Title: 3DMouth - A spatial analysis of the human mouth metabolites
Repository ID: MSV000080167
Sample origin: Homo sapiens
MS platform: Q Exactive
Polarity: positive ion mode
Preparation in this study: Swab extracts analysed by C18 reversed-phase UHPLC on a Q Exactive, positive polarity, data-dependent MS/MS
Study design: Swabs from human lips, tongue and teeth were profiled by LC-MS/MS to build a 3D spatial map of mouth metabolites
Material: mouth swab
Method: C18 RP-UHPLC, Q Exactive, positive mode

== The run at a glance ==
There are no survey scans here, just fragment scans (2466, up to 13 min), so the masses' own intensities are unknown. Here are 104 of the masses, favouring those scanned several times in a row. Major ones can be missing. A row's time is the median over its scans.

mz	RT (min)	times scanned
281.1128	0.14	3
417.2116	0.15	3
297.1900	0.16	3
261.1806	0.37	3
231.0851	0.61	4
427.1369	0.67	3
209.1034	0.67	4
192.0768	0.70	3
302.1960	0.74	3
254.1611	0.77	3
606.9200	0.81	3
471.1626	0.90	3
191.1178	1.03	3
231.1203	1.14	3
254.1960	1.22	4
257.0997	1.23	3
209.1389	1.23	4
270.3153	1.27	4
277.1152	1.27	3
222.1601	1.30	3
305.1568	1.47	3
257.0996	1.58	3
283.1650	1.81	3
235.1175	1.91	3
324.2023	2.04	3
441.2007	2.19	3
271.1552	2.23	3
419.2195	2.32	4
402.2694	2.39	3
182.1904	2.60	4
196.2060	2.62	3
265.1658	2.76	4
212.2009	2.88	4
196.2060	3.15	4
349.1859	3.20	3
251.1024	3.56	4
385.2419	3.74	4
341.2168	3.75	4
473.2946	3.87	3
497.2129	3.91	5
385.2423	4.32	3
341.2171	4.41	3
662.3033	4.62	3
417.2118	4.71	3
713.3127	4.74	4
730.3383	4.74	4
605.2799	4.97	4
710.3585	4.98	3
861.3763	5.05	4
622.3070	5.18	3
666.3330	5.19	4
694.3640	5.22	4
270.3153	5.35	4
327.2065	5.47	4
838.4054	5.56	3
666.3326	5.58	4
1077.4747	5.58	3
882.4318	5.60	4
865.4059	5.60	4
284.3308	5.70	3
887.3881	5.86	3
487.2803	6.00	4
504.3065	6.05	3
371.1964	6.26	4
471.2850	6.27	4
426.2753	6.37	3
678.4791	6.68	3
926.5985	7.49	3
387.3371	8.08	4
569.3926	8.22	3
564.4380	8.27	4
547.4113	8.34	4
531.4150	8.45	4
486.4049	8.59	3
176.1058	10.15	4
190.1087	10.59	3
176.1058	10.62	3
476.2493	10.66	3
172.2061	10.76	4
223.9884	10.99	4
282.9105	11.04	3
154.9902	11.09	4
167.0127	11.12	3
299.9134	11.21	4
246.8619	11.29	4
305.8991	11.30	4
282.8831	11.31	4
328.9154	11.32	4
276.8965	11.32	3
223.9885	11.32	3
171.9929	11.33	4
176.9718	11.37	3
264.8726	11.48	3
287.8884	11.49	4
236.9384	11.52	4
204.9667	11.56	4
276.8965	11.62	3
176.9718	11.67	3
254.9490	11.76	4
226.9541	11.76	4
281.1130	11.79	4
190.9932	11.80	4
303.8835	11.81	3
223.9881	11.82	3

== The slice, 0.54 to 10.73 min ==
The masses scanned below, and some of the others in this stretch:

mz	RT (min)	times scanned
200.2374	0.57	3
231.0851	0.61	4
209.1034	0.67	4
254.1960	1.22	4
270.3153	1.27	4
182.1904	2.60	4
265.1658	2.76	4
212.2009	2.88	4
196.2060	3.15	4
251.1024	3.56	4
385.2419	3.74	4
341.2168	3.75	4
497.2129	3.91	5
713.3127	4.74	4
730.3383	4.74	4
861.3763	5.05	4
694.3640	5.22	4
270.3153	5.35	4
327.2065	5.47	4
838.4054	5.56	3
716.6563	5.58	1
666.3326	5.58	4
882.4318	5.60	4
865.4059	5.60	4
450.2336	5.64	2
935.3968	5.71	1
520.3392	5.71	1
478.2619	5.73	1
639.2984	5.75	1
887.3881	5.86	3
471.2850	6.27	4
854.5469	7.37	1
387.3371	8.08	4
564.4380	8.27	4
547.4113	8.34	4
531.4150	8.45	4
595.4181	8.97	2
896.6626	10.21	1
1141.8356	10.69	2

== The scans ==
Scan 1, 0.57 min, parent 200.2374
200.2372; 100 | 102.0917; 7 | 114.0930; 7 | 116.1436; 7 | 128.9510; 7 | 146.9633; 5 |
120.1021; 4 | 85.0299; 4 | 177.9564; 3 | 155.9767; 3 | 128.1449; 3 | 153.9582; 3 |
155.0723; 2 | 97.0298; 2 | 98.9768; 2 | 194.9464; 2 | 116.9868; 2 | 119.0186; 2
Ion formula probably C13H30N+.

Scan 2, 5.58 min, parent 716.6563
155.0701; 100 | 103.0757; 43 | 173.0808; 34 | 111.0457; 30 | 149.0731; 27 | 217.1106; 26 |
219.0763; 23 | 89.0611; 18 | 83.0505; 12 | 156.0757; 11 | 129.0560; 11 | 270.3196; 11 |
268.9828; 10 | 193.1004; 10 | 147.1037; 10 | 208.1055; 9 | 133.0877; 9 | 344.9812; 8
Ion formula probably C46H86NO4+. This spectrum alone may not be enough to confirm it.
Peaks:
- 193.1004 C15H13+
- 147.1037 C7H15O3+
- 129.0560 C6H9O3+
- 111.0457 C6H7O2+
- 103.0757 C5H11O2+
- 83.0505 C5H7O+

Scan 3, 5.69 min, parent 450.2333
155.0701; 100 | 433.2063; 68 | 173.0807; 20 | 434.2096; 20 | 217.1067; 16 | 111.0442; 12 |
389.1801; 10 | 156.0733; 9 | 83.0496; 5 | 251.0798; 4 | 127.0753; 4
[M+NH4]+ of C20H32O10, probably 1,4,7,14,17,20-hexaoxacyclohexacosane-8,13,21,26-tetrone, O=C1CCCCC(=O)OCCOCCOC(=O)CCCCC(=O)OCCOCCO1.
Possible structures for C20H32O10 [M+NH4]+ (probability):
- 74% 1,4,7,14,17,20-hexaoxacyclohexacosane-8,13,21,26-tetrone, O=C1CCCCC(=O)OCCOCCOC(=O)CCCCC(=O)OCCOCCO1
- 26% other
Peaks:
- 433.2063 C20H33O10+ (loss of NH3)
- 389.1801 C18H29O9+ (loss of C2H7NO)
- 217.1067 C10H17O5+
- 127.0753 C7H11O2+
- 111.0442 C6H7O2+
- 83.0496 C5H7O+

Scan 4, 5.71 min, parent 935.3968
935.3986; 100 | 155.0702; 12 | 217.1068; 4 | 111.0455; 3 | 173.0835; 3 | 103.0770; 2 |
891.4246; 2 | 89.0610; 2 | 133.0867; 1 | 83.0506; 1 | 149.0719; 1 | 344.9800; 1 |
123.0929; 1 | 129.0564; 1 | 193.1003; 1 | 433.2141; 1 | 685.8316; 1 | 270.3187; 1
Low-mass fragments fit 123.0929 C7H11N2+, 89.0610 C4H9O2+.

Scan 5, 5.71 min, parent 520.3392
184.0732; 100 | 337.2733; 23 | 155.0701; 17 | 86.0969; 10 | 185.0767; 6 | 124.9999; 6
Likely the lipid LPC 18:2 (C26H50NO7P, [M+H]+).
Peaks:
- 337.2733 C21H37O3+ (loss of C5H14NO4P)
- 184.0732 C5H15NO4P+
- 124.9999 C2H6O4P+
- 86.0969 C5H12N+

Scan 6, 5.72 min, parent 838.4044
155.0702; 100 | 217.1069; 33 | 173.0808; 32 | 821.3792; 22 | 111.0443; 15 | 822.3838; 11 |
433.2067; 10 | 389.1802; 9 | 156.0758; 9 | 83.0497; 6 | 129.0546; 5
Likely formula C38H60O19 ([M+NH4]+, ion C38H64NO19+).
Peaks:
- 821.3792 C38H61O19+ (loss of NH3)
- 217.1069 C10H17O5+
- 129.0546 C6H9O3+
- 111.0443 C6H7O2+
- 83.0497 C5H7O+

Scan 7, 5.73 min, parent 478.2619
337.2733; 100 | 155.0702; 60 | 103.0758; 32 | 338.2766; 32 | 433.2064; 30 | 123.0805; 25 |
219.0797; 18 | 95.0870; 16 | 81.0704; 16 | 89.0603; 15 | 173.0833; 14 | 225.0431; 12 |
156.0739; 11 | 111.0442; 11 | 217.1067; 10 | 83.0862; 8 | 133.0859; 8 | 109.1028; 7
Precursor loses C2H7N to 433.2064. Low-mass fragments fit 109.1028 C8H13+, 95.0870 C7H11+, 89.0603 C4H9O2+, 83.0862 C6H11+, 81.0704 C6H9+.

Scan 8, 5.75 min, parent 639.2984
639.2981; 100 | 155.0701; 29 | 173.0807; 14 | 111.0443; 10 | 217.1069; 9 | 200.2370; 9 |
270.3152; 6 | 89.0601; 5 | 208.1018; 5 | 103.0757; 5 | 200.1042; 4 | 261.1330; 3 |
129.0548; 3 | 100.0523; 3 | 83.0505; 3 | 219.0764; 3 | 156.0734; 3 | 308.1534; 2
Low-mass fragments fit 89.0601 C4H9O2+.

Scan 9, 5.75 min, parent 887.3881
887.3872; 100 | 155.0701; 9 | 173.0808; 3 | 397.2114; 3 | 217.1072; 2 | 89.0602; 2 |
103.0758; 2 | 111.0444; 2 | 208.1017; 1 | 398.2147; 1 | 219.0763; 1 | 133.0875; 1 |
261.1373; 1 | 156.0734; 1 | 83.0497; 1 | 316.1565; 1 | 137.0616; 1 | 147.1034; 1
Likely formula C40H64O20 ([M+Na]+, ion C40H64NaO20+). This ion alone may not settle the call.
Peaks:
- 887.3872 precursor
- 219.0763 C14H12NaO+
- 147.1034 C7H15O3+
- 137.0616 C8H9O2+
- 111.0444 C6H7O2+
- 103.0758 C5H11O2+
- 89.0602 C4H9O2+
- 83.0497 C5H7O+

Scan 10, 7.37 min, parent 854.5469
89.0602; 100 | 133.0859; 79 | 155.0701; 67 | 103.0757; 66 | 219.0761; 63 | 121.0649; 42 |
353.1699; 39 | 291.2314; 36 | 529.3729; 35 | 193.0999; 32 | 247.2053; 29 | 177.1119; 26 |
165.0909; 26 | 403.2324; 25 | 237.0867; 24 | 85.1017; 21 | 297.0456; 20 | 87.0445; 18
Low-mass fragments fit 89.0602 C4H9O2+, 87.0445 C4H7O2+, 85.1017 C6H13+.

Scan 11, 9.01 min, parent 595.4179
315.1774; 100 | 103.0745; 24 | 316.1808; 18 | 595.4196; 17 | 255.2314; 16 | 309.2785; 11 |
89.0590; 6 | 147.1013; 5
Ion formula probably C32H60NaO8+. This ion alone may not settle the call.
Peaks:
- 595.4196 precursor
- 255.2314 C16H31O2+
- 147.1013 C7H15O3+
- 103.0745 C5H11O2+

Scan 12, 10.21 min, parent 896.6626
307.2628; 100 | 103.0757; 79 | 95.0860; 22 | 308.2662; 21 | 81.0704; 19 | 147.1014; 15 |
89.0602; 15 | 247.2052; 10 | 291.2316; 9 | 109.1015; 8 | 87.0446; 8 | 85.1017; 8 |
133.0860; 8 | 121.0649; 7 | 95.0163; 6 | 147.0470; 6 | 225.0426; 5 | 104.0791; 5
Low-mass fragments fit 89.0602 C4H9O2+, 87.0446 C4H7O2+, 85.1017 C6H13+, 81.0704 C6H9+.

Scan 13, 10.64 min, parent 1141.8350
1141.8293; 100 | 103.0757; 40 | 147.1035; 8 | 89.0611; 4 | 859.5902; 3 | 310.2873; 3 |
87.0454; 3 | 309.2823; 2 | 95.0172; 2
Low-mass fragments fit 89.0611 C4H9O2+, 87.0454 C4H7O2+.

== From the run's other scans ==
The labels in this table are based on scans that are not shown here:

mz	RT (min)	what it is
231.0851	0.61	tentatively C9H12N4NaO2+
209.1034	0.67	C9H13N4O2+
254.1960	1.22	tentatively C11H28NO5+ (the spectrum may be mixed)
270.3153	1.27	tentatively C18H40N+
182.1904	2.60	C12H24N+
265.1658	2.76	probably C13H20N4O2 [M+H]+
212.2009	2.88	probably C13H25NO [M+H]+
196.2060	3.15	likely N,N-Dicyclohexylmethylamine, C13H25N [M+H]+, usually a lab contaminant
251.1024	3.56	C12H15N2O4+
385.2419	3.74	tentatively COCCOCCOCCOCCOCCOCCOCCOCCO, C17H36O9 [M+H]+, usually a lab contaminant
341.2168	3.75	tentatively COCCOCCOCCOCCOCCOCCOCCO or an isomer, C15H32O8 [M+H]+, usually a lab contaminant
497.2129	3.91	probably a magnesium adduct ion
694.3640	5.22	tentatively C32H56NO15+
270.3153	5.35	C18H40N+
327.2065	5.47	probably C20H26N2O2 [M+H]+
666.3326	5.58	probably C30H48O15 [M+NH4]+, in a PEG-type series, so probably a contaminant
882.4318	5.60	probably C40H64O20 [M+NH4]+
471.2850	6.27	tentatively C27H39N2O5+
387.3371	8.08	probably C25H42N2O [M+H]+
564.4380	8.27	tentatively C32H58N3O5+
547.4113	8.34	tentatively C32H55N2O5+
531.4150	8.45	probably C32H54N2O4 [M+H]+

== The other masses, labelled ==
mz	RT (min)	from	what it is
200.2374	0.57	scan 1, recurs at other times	tentatively C13H30N+ (perhaps background, or a peak's tail)
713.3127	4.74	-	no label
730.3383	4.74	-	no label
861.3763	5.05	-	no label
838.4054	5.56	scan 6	probably C38H60O19 [M+NH4]+
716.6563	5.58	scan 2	tentatively C46H86NO4+
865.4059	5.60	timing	probably [M+H]+ of the molecule that gives 882.4318 (C40H64O20)
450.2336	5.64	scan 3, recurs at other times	likely 1,4,7,14,17,20-hexaoxacyclohexacosane-8,13,21,26-tetrone, C20H32O10 [M+NH4]+, usually a lab contaminant (perhaps background, or a peak's tail)
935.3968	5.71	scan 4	no label
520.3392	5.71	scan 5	likely LPC 18:2, C26H50NO7P [M+H]+
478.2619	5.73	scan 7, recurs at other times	no label (perhaps background, or a peak's tail)
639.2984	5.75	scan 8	no label
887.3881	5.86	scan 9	probably C40H64O20 [M+Na]+
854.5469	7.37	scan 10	no label
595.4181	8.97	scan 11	tentatively C32H60NaO8+
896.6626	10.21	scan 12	no label
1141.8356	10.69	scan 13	no label

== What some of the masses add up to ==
- At 5.60 min, 2 masses probably come from one molecule, C40H64O20: 882.4318 [M+NH4]+ and 865.4059 [M+H]+.